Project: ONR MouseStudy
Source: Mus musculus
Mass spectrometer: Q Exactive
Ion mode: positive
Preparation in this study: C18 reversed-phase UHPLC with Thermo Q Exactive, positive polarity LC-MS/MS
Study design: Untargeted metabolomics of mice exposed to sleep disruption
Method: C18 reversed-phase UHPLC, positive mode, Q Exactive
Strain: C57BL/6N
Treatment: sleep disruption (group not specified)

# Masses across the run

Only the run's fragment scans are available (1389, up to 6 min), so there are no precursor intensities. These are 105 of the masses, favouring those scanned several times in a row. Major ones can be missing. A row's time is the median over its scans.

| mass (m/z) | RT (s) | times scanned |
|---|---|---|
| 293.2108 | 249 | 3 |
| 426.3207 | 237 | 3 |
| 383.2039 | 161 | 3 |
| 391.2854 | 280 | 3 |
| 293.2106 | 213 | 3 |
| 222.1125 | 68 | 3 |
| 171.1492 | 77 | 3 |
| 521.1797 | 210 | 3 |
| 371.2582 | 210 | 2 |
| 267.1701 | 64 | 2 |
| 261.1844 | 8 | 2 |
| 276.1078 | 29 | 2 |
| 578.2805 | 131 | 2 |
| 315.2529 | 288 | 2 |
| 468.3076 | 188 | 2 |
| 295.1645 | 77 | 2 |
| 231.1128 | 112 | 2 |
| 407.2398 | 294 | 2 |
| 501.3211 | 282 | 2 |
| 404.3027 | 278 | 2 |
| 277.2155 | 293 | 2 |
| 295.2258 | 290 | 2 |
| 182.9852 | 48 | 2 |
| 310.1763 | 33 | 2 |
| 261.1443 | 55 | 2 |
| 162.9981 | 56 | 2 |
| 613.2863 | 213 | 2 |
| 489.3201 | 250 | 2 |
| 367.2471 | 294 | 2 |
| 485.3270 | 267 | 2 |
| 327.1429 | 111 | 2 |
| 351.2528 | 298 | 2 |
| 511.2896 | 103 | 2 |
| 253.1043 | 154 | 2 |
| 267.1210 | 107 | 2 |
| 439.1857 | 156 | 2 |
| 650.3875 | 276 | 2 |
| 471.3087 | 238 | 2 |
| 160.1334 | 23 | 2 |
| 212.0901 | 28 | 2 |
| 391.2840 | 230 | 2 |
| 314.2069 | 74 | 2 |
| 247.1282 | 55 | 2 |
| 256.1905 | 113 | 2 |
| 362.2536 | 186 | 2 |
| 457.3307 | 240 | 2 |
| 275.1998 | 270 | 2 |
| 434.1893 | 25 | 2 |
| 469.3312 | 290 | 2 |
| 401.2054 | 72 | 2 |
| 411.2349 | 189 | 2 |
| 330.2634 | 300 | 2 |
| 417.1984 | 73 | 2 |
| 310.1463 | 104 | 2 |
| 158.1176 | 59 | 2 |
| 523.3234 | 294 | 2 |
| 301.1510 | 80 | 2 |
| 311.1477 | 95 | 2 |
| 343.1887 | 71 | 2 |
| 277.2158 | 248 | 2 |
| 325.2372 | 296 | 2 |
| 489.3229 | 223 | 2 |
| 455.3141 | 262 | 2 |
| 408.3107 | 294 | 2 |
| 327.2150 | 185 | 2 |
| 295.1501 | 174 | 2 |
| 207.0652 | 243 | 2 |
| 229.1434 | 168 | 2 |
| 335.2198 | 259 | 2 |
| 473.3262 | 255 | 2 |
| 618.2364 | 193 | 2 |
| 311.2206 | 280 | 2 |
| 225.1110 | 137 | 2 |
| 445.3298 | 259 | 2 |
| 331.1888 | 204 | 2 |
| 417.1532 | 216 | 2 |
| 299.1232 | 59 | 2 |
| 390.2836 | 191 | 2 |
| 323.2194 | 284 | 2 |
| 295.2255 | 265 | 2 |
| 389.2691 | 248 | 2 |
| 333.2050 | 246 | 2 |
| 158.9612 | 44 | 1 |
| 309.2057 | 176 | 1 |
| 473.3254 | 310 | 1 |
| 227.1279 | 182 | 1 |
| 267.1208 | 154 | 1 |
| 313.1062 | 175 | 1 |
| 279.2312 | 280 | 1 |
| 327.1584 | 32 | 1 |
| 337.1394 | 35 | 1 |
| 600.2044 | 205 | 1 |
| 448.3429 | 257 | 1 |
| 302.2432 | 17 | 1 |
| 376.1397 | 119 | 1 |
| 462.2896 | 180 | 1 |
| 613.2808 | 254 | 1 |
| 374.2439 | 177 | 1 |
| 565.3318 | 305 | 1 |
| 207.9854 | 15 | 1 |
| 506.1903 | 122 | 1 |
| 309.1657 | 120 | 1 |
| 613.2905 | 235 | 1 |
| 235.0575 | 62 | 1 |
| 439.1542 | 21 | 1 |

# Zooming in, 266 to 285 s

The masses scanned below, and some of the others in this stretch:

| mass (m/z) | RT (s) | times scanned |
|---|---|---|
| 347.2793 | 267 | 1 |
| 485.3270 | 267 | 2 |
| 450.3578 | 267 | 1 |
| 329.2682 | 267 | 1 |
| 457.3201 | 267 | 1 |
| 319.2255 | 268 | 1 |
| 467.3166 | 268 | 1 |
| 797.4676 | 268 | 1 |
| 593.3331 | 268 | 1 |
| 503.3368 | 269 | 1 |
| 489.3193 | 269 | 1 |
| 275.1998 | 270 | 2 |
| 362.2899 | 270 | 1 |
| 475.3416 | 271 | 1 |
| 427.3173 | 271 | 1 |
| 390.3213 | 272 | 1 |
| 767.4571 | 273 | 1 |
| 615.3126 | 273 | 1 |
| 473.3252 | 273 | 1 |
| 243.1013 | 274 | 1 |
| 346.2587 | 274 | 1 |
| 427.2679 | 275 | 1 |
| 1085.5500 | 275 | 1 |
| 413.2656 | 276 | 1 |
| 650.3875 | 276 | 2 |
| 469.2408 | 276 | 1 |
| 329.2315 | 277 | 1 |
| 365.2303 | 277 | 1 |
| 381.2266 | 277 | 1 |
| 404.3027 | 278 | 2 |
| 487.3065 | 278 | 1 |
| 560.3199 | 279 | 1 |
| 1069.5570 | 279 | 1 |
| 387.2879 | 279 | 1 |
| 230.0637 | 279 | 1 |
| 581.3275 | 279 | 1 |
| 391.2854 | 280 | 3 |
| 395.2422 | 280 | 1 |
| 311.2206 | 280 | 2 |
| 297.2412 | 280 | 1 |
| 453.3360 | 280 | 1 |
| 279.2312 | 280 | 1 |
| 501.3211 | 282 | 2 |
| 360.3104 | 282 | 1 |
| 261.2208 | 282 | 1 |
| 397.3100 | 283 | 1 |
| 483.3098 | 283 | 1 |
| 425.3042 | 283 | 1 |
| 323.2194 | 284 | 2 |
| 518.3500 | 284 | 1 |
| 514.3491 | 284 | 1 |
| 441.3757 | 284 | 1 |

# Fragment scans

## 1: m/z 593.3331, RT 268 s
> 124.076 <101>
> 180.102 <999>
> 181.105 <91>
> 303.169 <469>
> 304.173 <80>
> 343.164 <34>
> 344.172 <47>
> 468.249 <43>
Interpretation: Tentatively Urobilinogen, CCC1=C(C)C(Cc2[nH]c(Cc3[nH]c(CC4NC(=O)C(C)=C4CC)c(C)c3CCC(=O)O)c(CCC(=O)O)c2C)NC1=O (C33H44N4O6, [M+H]+). Confidence 0.65. Likely class: Tetrapyrroles and derivatives.
Ranked candidates for C33H44N4O6 [M+H]+:
Urobilinogen, CCC1=C(C)C(Cc2[nH]c(Cc3[nH]c(CC4NC(=O)C(C)=C4CC)c(C)c3CCC(=O)O)c(CCC(=O)O)c2C)NC1=O 0.65
CCC1=C(C)C(Cc2[nH]c(Cc3[nH]c(CC4NC(=O)C(CC)=C4C)c(C)c3CCC(=O)O)c(CCC(=O)O)c2C)NC1=O 0.06
not listed 0.29
Fragment ions:
468.249: C26H34N3O5+
303.169: C17H23N2O3+
180.102: C10H14NO2+
124.076: C7H10NO+

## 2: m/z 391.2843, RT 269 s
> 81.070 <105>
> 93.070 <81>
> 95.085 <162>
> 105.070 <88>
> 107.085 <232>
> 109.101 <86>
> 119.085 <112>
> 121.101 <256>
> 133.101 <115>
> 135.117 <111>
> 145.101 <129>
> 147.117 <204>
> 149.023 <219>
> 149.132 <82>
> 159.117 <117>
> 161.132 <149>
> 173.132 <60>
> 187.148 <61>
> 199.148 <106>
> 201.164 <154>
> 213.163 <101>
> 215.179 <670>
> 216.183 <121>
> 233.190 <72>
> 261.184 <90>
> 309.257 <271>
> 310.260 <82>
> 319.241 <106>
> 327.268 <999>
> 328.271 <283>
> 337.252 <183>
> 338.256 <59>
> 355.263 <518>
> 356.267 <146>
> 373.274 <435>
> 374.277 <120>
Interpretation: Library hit: 12-Ketolithocholic acid; C24H38O4; [M+H]+; CC(CCC(=O)O)C1CCC2C3CCC4CC(O)CCC4(C)C3CC(=O)C12C. Compound class: Lipids and lipid-like molecules > Steroids and steroid derivatives.
Fragment ions:
373.274: C24H37O3+
355.263: C24H35O2+
337.252: C24H33O+
327.268: C23H35O+
319.241: C24H31+
309.257: C23H33+
261.184: C17H25O2+
215.179: C16H23+
213.163: C16H21+
201.164: C15H21+
199.148: C15H19+
187.148: C14H19+
173.132: C13H17+
161.132: C12H17+
159.117: C12H15+
149.132: C11H17+
147.117: C11H15+
145.101: C11H13+
135.117: C10H15+
133.101: C10H13+
119.085: C9H11+
109.101: C8H13+
107.085: C8H11+
105.070: C8H9+
95.085: C7H11+

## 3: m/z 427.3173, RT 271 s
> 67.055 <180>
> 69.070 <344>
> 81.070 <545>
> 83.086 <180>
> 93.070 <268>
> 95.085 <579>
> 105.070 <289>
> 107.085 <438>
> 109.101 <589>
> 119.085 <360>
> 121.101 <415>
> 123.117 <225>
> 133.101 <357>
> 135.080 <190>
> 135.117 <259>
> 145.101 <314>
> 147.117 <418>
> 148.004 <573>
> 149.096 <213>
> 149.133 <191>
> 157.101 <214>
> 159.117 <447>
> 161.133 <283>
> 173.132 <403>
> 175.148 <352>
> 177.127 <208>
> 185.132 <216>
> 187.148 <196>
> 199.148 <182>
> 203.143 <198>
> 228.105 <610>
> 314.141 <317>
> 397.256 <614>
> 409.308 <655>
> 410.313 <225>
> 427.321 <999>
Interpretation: Ion C26H44NaO3+, likely [M+Na]+ of C26H44O3; structure open. Confidence 0.71.
Ranked candidates for C26H44O3 [M+Na]+:
CC(CCCC(C)(C)O)C1CCC2C(=CC=C3CC(O)CC(O)C3)CCCC21C 0.31
CC(C)CCC(C)C1CCC2C3C(CCC12C)C1(C)CCC(O)CC1(O)C3C=O 0.05
not listed 0.64
Fragment ions:
427.321: C26H44NaO3+ (precursor)
409.308: C26H42NaO2+
203.143: C14H19O+
199.148: C15H19+
187.148: C14H19+
185.132: C14H17+
177.127: C12H17O+
175.148: C13H19+
173.132: C13H17+
161.133: C12H17+
159.117: C12H15+
157.101: C12H13+
149.133: C11H17+
149.096: C10H13O+
147.117: C11H15+
145.101: C11H13+
135.117: C10H15+
135.080: C9H11O+
133.101: C10H13+
123.117: C9H15+
119.085: C9H11+
109.101: C8H13+
107.085: C8H11+
105.070: C8H9+
95.085: C7H11+
93.070: C7H9+
83.086: C6H11+
81.070: C6H9+
69.070: C5H9+
67.055: C5H7+

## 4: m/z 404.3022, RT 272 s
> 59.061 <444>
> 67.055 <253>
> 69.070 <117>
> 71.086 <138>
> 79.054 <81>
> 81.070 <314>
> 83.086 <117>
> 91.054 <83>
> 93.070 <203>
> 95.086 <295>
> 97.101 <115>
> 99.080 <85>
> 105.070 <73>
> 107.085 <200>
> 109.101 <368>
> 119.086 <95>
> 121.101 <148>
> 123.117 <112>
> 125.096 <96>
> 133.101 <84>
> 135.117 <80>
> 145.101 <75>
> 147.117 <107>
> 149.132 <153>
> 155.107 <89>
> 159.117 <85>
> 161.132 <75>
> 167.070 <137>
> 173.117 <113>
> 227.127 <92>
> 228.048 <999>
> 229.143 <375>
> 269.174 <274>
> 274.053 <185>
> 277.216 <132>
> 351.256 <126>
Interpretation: Ion C21H42NO6+, likely [M+NH4]+ of C21H38O6; structure open. Confidence 0.94.
Fragment ions:
277.216: C18H29O2+
229.143: C12H21O4+
173.117: C9H17O3+
167.070: C9H11O3+
161.132: C12H17+
159.117: C12H15+
155.107: C9H15O2+
149.132: C11H17+
147.117: C11H15+
145.101: C11H13+
135.117: C10H15+
133.101: C10H13+
125.096: C8H13O+
123.117: C9H15+
119.086: C9H11+
109.101: C8H13+
107.085: C8H11+
105.070: C8H9+
99.080: C6H11O+
97.101: C7H13+
95.086: C7H11+
93.070: C7H9+
91.054: C7H7+
83.086: C6H11+
81.070: C6H9+
79.054: C6H7+
71.086: C5H11+
69.070: C5H9+
67.055: C5H7+

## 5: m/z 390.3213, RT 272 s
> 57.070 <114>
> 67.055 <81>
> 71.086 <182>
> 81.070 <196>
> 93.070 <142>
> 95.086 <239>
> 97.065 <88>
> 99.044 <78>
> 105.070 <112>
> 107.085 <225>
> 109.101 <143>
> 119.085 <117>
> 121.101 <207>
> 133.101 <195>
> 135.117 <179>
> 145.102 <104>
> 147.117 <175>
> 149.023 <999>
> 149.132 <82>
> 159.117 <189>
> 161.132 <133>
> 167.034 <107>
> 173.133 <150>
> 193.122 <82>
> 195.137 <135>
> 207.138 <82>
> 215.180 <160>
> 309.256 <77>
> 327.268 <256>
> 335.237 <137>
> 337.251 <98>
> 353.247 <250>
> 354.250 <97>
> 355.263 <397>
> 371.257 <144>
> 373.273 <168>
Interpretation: Ion C21H44NO5+, likely [M+NH4]+ of C21H40O5; structure open. A better scan would help confirm this. Confidence 0.84.
Fragment ions:
207.138: C13H19O2+
195.137: C12H19O2+
193.122: C12H17O2+
173.133: C13H17+
161.132: C12H17+
159.117: C12H15+
149.132: C11H17+
147.117: C11H15+
145.102: C11H13+
135.117: C10H15+
133.101: C10H13+
119.085: C9H11+
109.101: C8H13+
107.085: C8H11+
105.070: C8H9+
99.044: C5H7O2+
97.065: C6H9O+
95.086: C7H11+
93.070: C7H9+
81.070: C6H9+
71.086: C5H11+
67.055: C5H7+
57.070: C4H9+

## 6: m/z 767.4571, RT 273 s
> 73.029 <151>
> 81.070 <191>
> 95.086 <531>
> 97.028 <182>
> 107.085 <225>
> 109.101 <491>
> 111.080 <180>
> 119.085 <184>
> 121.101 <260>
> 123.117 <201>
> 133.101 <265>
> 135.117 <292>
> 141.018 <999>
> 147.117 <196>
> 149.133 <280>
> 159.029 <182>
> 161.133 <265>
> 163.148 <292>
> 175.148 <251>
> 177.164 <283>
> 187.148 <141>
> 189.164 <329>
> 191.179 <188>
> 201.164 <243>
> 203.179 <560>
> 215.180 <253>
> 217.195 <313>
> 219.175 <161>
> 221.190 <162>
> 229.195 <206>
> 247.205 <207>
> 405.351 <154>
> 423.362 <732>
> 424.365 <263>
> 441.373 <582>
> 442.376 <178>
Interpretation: Likely Soyasaponin IV, CC1(C)CC(O)C2(C)CCC3(C)C(=CCC4C5(C)CCC(OC6OC(C(=O)O)C(O)C(O)C6OC6OCC(O)C(O)C6O)C(C)(CO)C5CCC43C)C2C1 or a close isomer (C41H66O13, [M+H]+). Confidence 0.89. Likely class: Prenol lipids.
Ranked candidates for C41H66O13 [M+H]+:
Soyasaponin IV, CC1(C)CC(O)C2(C)CCC3(C)C(=CCC4C5(C)CCC(OC6OC(C(=O)O)C(O)C(O)C6OC6OCC(O)C(O)C6O)C(C)(CO)C5CCC43C)C2C1 0.18
not listed 0.82
Fragment ions:
441.373: C30H49O2+
423.362: C30H47O+
405.351: C30H45+
247.205: C17H27O+
229.195: C17H25+
221.190: C15H25O+
219.175: C15H23O+
217.195: C16H25+
215.180: C16H23+
203.179: C15H23+
201.164: C15H21+
191.179: C14H23+
189.164: C14H21+
187.148: C14H19+
177.164: C13H21+
175.148: C13H19+
163.148: C12H19+
161.133: C12H17+
159.029: C6H7O5+
149.133: C11H17+
147.117: C11H15+
141.018: C6H5O4+
135.117: C10H15+
133.101: C10H13+
123.117: C9H15+
119.085: C9H11+
111.080: C7H11O+
109.101: C8H13+
107.085: C8H11+
97.028: C5H5O2+
95.086: C7H11+
81.070: C6H9+
73.029: C3H5O2+

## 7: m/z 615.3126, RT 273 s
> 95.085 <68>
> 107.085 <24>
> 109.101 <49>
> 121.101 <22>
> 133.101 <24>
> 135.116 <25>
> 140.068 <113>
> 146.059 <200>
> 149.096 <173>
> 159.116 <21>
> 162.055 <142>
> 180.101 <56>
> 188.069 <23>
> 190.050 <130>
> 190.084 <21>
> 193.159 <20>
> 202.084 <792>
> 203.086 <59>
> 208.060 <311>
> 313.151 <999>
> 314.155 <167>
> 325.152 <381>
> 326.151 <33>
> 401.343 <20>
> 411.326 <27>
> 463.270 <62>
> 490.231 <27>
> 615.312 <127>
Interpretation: Appears at about the same time as scan 1, and together they fit one molecule, C33H44N4O6, as [M+H]+ there and [M+Na]+ here. Tentatively Urobilinogen, CCC1=C(C)C(Cc2[nH]c(Cc3[nH]c(CC4NC(=O)C(C)=C4CC)c(C)c3CCC(=O)O)c(CCC(=O)O)c2C)NC1=O (C33H44N4O6, [M+Na]+). Confidence 0.70. Likely class: Tetrapyrroles and derivatives.
Ranked candidates for C33H44N4O6 [M+Na]+:
Urobilinogen, CCC1=C(C)C(Cc2[nH]c(Cc3[nH]c(CC4NC(=O)C(C)=C4CC)c(C)c3CCC(=O)O)c(CCC(=O)O)c2C)NC1=O 0.70
CCC1=C(C)C(Cc2[nH]c(Cc3[nH]c(CC4NC(=O)C(CC)=C4C)c(C)c3CCC(=O)O)c(CCC(=O)O)c2C)NC1=O 0.08
not listed 0.22
Fragment ions:
615.312: C33H44N4NaO6+ (precursor)
208.060: C10H10NO4+
202.084: C10H13NNaO2+
190.050: C10H8NO3+
180.101: C10H14NO2+
162.055: C9H8NO2+
149.096: C10H13O+
140.068: C5H11NNaO2+
109.101: C8H13+
95.085: C7H11+

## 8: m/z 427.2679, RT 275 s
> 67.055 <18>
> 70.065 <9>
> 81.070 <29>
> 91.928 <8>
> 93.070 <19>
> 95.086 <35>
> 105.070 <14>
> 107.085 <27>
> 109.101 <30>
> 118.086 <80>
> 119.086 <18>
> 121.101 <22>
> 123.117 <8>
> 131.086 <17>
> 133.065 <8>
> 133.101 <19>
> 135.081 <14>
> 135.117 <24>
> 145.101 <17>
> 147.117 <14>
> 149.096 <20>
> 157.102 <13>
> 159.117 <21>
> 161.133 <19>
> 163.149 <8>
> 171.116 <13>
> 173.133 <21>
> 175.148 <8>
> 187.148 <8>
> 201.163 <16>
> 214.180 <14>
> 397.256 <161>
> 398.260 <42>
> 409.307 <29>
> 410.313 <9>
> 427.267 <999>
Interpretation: Losses from the precursor: CH2O to 397.256. Fragments with one fitting formula: 173.133 C13H17+, 161.133 C12H17+, 159.117 C12H15+, 157.102 C12H13+, 147.117 C11H15+, 145.101 C11H13+, 135.117 C10H15+, 133.101 C10H13+, 131.086 C10H11+, 123.117 C9H15+, 119.086 C9H11+, 118.086 C5H12NO2+, 109.101 C8H13+, 107.085 C8H11+, 105.070 C8H9+, 95.086 C7H11+, 93.070 C7H9+, 81.070 C6H9+, 70.065 C4H8N+, 67.055 C5H7+.

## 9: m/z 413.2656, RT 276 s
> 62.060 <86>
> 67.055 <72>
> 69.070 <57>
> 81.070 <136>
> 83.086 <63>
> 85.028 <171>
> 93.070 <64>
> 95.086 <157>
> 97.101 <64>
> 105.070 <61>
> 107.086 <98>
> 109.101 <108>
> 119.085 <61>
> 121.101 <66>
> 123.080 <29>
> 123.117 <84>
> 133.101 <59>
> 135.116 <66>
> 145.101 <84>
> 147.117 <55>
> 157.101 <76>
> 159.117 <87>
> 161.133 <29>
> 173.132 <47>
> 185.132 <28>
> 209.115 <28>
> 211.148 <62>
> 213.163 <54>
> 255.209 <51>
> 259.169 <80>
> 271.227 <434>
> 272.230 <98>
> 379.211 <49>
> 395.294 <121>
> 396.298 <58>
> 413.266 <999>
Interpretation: Elutes with scan 2, and together they fit one molecule, C24H38O4, as [M+H]+ there and [M+Na]+ here. That would make the ion C24H38NaO4+.
Ranked candidates for C24H38O4 [M+Na]+:
12-Ketolithocholic acid, CC(CCC(=O)O)C1CCC2C3CCC4CC(O)CCC4(C)C3CC(=O)C12C 0.13
3a,7k-chenodeoxy-cholic-acid, CC(CCC(=O)O)C1CCC2C3C(=O)CC4CC(O)CCC4(C)C3CCC12C 0.06
CC(CCC(=O)O)C1CCC2C3CC(=O)C4CC(O)CCC4(C)C3CCC12C 0.04
not listed 0.77
Fragment ions:
413.266: C24H38NaO4+ (precursor)
271.227: C16H31O3+
259.169: C17H23O2+
213.163: C16H21+
211.148: C16H19+
209.115: C10H18NaO3+
185.132: C14H17+
173.132: C13H17+
161.133: C12H17+
159.117: C12H15+
157.101: C12H13+
147.117: C11H15+
145.101: C11H13+
135.116: C10H15+
133.101: C10H13+
123.117: C9H15+
123.080: C8H11O+
119.085: C9H11+
109.101: C8H13+
107.086: C8H11+
105.070: C8H9+
97.101: C7H13+
95.086: C7H11+
93.070: C7H9+
85.028: C4H5O2+
83.086: C6H11+
81.070: C6H9+
69.070: C5H9+
67.055: C5H7+

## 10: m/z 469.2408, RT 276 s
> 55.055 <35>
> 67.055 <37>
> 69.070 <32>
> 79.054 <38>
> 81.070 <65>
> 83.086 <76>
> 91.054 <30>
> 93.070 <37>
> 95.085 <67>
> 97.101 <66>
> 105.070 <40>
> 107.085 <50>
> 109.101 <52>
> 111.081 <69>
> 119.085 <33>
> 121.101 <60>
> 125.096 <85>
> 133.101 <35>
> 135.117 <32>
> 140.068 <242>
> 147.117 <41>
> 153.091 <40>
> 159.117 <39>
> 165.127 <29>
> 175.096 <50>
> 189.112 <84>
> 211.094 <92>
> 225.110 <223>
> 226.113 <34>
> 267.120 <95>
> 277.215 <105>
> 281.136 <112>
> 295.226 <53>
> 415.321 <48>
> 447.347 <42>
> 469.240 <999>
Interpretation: Ion C22H38NaO9+, likely [M+Na]+ of C22H38O9; structure open. This ion alone may not settle the call. Confidence 0.92.
Fragment ions:
469.240: C22H38NaO9+ (precursor)
295.226: C18H31O3+
281.136: C13H22NaO5+
267.120: C12H20NaO5+
225.110: C10H18NaO4+
211.094: C9H16NaO4+
189.112: C9H17O4+
175.096: C8H15O4+
165.127: C11H17O+
159.117: C12H15+
153.091: C9H13O2+
147.117: C11H15+
135.117: C10H15+
133.101: C10H13+
125.096: C8H13O+
119.085: C9H11+
111.081: C7H11O+
109.101: C8H13+
107.085: C8H11+
105.070: C8H9+
97.101: C7H13+
95.085: C7H11+
93.070: C7H9+
91.054: C7H7+
83.086: C6H11+
81.070: C6H9+
79.054: C6H7+
69.070: C5H9+
67.055: C5H7+
55.055: C4H7+

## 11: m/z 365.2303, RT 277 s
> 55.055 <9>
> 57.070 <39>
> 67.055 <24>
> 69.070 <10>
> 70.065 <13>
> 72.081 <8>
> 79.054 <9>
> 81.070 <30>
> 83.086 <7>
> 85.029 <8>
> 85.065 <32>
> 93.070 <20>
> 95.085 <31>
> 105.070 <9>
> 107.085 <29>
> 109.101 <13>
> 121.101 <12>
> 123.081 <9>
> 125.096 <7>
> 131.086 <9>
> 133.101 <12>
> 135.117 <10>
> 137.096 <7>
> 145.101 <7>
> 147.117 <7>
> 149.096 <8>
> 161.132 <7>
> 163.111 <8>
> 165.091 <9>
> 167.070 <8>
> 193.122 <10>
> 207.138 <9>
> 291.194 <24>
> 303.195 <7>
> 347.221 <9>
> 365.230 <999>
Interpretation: Losses from the precursor: H2O to 347.221. Fragments with one fitting formula: 161.132 C12H17+, 147.117 C11H15+, 145.101 C11H13+, 135.117 C10H15+, 133.101 C10H13+, 131.086 C10H11+, 109.101 C8H13+, 107.085 C8H11+, 105.070 C8H9+, 95.085 C7H11+, 93.070 C7H9+, 85.029 C4H5O2+, 83.086 C6H11+, 81.070 C6H9+, 79.054 C6H7+, 72.081 C4H10N+, 70.065 C4H8N+, 69.070 C5H9+, 67.055 C5H7+, 57.070 C4H9+, 55.055 C4H7+. Commonly read as 70.065 (proline immonium), though other structures fit.

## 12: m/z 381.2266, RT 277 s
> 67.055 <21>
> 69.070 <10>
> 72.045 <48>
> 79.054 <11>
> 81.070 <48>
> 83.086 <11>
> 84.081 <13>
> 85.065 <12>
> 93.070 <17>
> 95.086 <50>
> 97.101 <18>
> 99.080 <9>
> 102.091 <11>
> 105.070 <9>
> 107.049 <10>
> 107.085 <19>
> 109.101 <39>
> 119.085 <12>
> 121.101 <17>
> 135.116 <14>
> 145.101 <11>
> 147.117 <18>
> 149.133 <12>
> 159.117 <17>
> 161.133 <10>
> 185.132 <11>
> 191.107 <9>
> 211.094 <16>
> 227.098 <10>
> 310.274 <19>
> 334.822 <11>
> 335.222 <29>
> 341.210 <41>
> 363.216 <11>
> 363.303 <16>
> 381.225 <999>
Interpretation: Losses from the precursor: H2O to 363.216, CH2O2 to 335.222. Fragments with one fitting formula: 161.133 C12H17+, 159.117 C12H15+, 149.133 C11H17+, 147.117 C11H15+, 145.101 C11H13+, 135.116 C10H15+, 119.085 C9H11+, 109.101 C8H13+, 107.085 C8H11+, 107.049 C7H7O+, 105.070 C8H9+, 97.101 C7H13+, 95.086 C7H11+, 93.070 C7H9+, 84.081 C5H10N+, 83.086 C6H11+, 81.070 C6H9+, 79.054 C6H7+, 72.045 C3H6NO+, 69.070 C5H9+, 67.055 C5H7+. Commonly read as 84.081 (lysine or pipecolate immonium), though other structures fit. Candidate ion formulas, none certain: C22H29N4O2+, score 0.30.

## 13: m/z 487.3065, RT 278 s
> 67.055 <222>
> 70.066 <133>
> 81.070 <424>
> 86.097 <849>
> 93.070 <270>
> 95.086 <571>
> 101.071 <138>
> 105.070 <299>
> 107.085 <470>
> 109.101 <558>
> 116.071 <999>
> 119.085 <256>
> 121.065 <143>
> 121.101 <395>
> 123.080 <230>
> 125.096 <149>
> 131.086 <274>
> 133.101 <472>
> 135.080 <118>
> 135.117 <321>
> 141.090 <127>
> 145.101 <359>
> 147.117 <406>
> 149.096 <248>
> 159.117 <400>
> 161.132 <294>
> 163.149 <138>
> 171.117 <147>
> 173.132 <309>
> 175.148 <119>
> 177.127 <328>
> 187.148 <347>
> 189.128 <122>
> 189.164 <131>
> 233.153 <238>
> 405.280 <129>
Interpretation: Fragments with one fitting formula: 173.132 C13H17+, 171.117 C13H15+, 163.149 C12H19+, 161.132 C12H17+, 159.117 C12H15+, 147.117 C11H15+, 145.101 C11H13+, 135.117 C10H15+, 133.101 C10H13+, 131.086 C10H11+, 119.085 C9H11+, 116.071 C5H10NO2+, 109.101 C8H13+, 107.085 C8H11+, 105.070 C8H9+, 101.071 C4H9N2O+, 95.086 C7H11+, 93.070 C7H9+, 86.097 C5H12N+, 81.070 C6H9+, 70.066 C4H8N+, 67.055 C5H7+. Commonly read as 86.097 (leucine or isoleucine immonium), though other structures fit.

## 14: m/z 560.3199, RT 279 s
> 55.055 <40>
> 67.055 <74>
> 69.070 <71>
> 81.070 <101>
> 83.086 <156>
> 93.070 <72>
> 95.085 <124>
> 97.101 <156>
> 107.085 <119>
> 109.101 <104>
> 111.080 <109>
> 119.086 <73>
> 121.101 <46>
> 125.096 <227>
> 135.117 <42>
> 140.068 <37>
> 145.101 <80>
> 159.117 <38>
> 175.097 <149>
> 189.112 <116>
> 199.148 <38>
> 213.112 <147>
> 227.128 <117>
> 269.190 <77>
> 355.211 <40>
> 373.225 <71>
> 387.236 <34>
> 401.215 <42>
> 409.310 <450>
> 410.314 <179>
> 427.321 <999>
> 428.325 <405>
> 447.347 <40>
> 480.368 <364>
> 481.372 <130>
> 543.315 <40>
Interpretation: The ion is C28H50NO8S+.

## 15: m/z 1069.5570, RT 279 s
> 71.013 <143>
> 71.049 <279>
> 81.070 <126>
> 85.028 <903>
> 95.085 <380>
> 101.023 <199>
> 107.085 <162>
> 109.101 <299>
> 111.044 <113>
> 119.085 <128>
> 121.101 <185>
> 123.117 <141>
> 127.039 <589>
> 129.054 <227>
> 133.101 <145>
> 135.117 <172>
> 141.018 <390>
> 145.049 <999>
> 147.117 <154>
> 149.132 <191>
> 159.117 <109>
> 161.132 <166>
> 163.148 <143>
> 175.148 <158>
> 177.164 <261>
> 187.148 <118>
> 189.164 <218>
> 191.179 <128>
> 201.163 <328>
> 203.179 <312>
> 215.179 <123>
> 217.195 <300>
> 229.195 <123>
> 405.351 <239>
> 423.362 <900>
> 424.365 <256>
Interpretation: Likely Soyasaponin bg, CC1=C(O)C(=O)CC(OC2CC(C)(C)CC3C4=CCC5C6(C)CCC(OC7OC(C(=O)O)C(O)C(O)C7OC7OC(CO)C(O)C(O)C7OC7OC(C)C(O)C(O)C7O)C(C)(CO)C6CCC5(C)C4(C)CCC23C)O1 or a close isomer (C54H84O21, [M+H]+). Confidence 0.90.
Ranked candidates:
Soyasaponin bg, CC1=C(O)C(=O)CC(OC2CC(C)(C)CC3C4=CCC5C6(C)CCC(OC7OC(C(=O)O)C(O)C(O)C7OC7OC(CO)C(O)C(O)C7OC7OC(C)C(O)C(O)C7O)C(C)(CO)C6CCC5(C)C4(C)CCC23C)O1 as [M+H]+ 0.21
Primulic acid, CC1OC(OC2C(OC3CCC4(C)C(CCC5(C)C4CC=C4C6CC(C)(C)CCC6(CO)C(O)CC45C)C3(C)C)OC(C(=O)O)C(OC3OC(COC4OC(CO)C(O)C(O)C4O)C(O)C(O)C3O)C2O)C(O)C(O)C1O as [M+H-2H2O]+ 0.03
not listed 0.76
Fragment ions:
423.362: C30H47O+
405.351: C30H45+
229.195: C17H25+
217.195: C16H25+
215.179: C16H23+
203.179: C15H23+
201.163: C15H21+
191.179: C14H23+
189.164: C14H21+
187.148: C14H19+
177.164: C13H21+
175.148: C13H19+
163.148: C12H19+
161.132: C12H17+
159.117: C12H15+
149.132: C11H17+
147.117: C11H15+
145.049: C6H9O4+
141.018: C6H5O4+
135.117: C10H15+
133.101: C10H13+
129.054: C6H9O3+
127.039: C6H7O3+
123.117: C9H15+
119.085: C9H11+
111.044: C6H7O2+
109.101: C8H13+
107.085: C8H11+
101.023: C4H5O3+
95.085: C7H11+
85.028: C4H5O2+
81.070: C6H9+
71.049: C4H7O+
71.013: C3H3O2+

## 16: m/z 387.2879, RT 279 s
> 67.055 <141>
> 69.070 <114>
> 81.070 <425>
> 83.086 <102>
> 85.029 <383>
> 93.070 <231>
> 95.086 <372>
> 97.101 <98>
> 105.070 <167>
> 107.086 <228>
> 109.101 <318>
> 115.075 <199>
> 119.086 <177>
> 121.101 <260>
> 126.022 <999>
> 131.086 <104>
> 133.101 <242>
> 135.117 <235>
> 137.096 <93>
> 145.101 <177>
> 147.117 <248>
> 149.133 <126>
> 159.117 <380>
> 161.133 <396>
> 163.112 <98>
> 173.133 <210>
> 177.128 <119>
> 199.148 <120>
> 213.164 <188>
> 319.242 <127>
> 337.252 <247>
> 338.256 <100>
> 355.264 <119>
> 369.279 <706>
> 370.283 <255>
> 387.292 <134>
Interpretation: The ion is C25H39O3+. Confidence 1.00. Likely class: Steroids and steroid derivatives.
Fragment ions:
387.292: C25H39O3+ (precursor)
369.279: C25H37O2+
355.264: C24H35O2+
337.252: C24H33O+
319.242: C24H31+
213.164: C16H21+
199.148: C15H19+
177.128: C12H17O+
173.133: C13H17+
163.112: C11H15O+
161.133: C12H17+
159.117: C12H15+
149.133: C11H17+
147.117: C11H15+
145.101: C11H13+
137.096: C9H13O+
135.117: C10H15+
133.101: C10H13+
131.086: C10H11+
119.086: C9H11+
115.075: C6H11O2+
109.101: C8H13+
107.086: C8H11+
105.070: C8H9+
97.101: C7H13+
95.086: C7H11+
93.070: C7H9+
85.029: C4H5O2+
83.086: C6H11+
81.070: C6H9+
69.070: C5H9+
67.055: C5H7+

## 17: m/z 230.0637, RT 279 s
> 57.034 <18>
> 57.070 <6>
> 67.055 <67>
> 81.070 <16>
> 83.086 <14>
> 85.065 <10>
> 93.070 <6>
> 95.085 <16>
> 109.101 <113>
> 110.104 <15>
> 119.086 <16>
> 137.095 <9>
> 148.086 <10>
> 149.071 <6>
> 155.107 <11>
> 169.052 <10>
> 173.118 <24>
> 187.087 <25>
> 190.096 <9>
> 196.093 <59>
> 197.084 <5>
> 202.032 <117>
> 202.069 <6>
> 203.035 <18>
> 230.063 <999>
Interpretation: The ion is C13H12NOS+. A better scan would help confirm this.

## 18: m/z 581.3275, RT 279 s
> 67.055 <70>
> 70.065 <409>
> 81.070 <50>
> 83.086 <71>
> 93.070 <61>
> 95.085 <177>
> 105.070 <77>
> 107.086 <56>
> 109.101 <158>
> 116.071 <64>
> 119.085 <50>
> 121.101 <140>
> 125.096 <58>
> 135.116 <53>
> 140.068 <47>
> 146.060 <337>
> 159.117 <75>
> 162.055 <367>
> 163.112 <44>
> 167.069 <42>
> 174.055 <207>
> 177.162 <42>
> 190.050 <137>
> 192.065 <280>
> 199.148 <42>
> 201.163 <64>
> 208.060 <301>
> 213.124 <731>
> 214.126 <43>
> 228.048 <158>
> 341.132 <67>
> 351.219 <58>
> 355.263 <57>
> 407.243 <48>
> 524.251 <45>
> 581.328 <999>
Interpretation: Fragments with one fitting formula: 159.117 C12H15+, 135.116 C10H15+, 119.085 C9H11+, 116.071 C5H10NO2+, 109.101 C8H13+, 107.086 C8H11+, 105.070 C8H9+, 95.085 C7H11+, 93.070 C7H9+, 83.086 C6H11+, 81.070 C6H9+, 70.065 C4H8N+, 67.055 C5H7+. Commonly read as 70.065 (proline immonium), though other structures fit.

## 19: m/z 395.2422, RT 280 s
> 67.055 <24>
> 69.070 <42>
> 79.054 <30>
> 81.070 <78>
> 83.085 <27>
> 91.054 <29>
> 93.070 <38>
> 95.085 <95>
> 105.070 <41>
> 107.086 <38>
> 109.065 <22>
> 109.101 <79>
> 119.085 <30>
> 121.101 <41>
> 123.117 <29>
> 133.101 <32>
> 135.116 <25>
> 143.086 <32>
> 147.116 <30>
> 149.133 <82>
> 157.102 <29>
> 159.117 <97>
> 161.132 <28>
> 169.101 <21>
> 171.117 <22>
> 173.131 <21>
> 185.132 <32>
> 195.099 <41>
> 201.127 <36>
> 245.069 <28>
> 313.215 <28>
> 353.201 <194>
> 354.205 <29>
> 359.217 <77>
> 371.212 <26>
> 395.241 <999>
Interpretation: Ion C20H36NaO6+, likely [M+Na]+ of C20H36O6; structure open. A better scan would help confirm this. Confidence 0.77.
Fragment ions:
395.241: C20H36NaO6+ (precursor)
201.127: C14H17O+
195.099: C9H16NaO3+
185.132: C14H17+
171.117: C13H15+
169.101: C13H13+
161.132: C12H17+
159.117: C12H15+
157.102: C12H13+
149.133: C11H17+
147.116: C11H15+
143.086: C11H11+
135.116: C10H15+
133.101: C10H13+
123.117: C9H15+
119.085: C9H11+
109.101: C8H13+
109.065: C7H9O+
107.086: C8H11+
105.070: C8H9+
95.085: C7H11+
93.070: C7H9+
91.054: C7H7+
83.085: C6H11+
81.070: C6H9+
79.054: C6H7+
69.070: C5H9+
67.055: C5H7+

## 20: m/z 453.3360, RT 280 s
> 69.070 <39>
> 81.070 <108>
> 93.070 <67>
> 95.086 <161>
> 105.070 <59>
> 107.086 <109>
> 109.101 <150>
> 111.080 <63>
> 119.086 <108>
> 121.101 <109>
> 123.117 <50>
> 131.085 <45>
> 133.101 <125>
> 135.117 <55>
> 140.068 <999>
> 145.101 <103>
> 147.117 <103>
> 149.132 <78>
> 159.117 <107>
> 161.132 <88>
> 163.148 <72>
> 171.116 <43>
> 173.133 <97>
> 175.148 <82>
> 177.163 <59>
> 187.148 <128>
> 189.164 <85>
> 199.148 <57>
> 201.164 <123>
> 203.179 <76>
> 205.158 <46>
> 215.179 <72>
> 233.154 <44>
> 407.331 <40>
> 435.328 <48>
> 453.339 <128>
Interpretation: The ion is C30H45O3+. Confidence 1.00.
Fragment ions:
453.339: C30H45O3+ (precursor)
435.328: C30H43O2+
407.331: C29H43O+
233.154: C15H21O2+
215.179: C16H23+
205.158: C14H21O+
203.179: C15H23+
201.164: C15H21+
199.148: C15H19+
189.164: C14H21+
187.148: C14H19+
177.163: C13H21+
175.148: C13H19+
173.133: C13H17+
171.116: C13H15+
163.148: C12H19+
161.132: C12H17+
159.117: C12H15+
149.132: C11H17+
147.117: C11H15+
145.101: C11H13+
135.117: C10H15+
133.101: C10H13+
131.085: C10H11+
123.117: C9H15+
119.086: C9H11+
111.080: C7H11O+
109.101: C8H13+
107.086: C8H11+
105.070: C8H9+
95.086: C7H11+
93.070: C7H9+
81.070: C6H9+

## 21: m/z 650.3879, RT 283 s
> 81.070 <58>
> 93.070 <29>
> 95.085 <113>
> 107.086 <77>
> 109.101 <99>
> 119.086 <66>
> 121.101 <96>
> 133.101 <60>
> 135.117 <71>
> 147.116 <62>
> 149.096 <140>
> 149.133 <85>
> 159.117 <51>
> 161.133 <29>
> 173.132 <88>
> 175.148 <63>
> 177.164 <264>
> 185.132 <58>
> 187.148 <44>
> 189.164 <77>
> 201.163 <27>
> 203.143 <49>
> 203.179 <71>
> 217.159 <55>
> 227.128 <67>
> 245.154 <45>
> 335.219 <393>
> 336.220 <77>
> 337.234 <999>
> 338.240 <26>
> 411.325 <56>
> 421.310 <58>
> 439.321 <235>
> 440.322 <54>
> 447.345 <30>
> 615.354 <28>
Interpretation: Ion C35H56NO10+, likely [M+NH4]+ of C35H52O10; structure open.

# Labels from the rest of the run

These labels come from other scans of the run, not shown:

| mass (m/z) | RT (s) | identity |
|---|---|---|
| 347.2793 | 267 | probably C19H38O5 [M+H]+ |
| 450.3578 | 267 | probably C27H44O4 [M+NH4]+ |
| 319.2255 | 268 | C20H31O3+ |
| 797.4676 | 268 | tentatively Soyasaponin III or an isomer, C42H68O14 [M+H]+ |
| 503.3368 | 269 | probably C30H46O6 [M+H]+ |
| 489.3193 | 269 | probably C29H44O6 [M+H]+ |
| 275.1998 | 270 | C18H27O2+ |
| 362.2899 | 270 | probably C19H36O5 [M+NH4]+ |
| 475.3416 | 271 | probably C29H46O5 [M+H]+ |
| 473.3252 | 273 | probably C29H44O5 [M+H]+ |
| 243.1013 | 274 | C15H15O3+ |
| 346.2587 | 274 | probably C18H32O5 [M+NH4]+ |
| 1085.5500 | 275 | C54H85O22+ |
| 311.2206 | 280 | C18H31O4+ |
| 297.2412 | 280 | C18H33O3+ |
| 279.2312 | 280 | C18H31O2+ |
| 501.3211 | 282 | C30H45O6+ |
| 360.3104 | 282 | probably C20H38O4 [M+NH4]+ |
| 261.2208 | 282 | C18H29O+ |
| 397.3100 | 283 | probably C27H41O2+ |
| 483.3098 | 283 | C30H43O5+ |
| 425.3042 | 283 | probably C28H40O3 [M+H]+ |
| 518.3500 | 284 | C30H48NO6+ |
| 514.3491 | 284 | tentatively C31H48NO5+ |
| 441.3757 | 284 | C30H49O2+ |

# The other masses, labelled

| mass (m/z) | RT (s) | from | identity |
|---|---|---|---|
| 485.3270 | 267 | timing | probably [M+H-H2O]+ of the molecule that gives 503.3368 (C30H46O6) |
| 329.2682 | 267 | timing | probably [M+H-H2O]+ of the molecule that gives 347.2793 (C19H38O5) |
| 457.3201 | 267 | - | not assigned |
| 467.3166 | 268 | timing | probably [M+H-2H2O]+ of the molecule that gives 503.3368 (C30H46O6) |
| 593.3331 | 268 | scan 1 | tentatively Urobilinogen, C33H44N4O6 [M+H]+ |
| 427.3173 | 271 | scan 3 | probably C26H44O3 [M+Na]+ |
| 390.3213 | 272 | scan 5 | probably C21H40O5 [M+NH4]+ |
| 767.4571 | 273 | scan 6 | likely Soyasaponin IV or an isomer, C41H66O13 [M+H]+ |
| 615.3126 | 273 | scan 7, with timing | probably [M+Na]+ of the molecule that gives 593.3331 (tentatively Urobilinogen) |
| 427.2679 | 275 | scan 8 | not assigned |
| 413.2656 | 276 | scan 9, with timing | probably [M+Na]+ of the molecule that gives 391.2854 (putatively 12-Ketolithocholic acid) |
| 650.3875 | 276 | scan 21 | probably C35H52O10 [M+NH4]+ |
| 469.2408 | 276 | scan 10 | probably C22H38O9 [M+Na]+ |
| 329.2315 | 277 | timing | probably [M+H]+ of the molecule that gives 346.2587 (C18H32O5) |
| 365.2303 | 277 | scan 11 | not assigned |
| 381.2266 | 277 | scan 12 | not assigned |
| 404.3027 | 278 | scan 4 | probably C21H38O6 [M+NH4]+ |
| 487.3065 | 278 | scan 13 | not assigned |
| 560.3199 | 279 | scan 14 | probably C28H50NO8S+ |
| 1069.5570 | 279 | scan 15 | likely Soyasaponin bg or an isomer, C54H84O21 [M+H]+ |
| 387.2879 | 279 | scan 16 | C25H39O3+ |
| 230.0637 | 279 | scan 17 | probably C13H12NOS+ |
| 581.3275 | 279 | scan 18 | not assigned |
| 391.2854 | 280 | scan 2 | putatively 12-Ketolithocholic acid, C24H38O4 [M+H]+ |
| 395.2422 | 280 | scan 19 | probably C20H36O6 [M+Na]+ |
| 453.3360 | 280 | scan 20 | C30H45O3+ |
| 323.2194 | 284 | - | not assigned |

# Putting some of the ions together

- At 267 s, 2 masses probably come from one molecule, C19H38O5: 347.2793 [M+H]+ and 329.2682 [M+H-H2O]+.
- At 268 s, 2 masses probably come from one molecule, tentatively Urobilinogen (C33H44N4O6): 593.3331 [M+H]+ and 615.3126 [M+Na]+.
- At 269 s, 3 masses probably come from one molecule, C30H46O6: 503.3368 [M+H]+, 485.3270 [M+H-H2O]+ and 467.3166 [M+H-2H2O]+.
- At 274 s, 2 masses probably come from one molecule, C18H32O5: 346.2587 [M+NH4]+ and 329.2315 [M+H]+.
- At 280 s, 2 masses probably come from one molecule, putatively 12-Ketolithocholic acid (C24H38O4): 391.2854 [M+H]+ and 413.2656 [M+Na]+.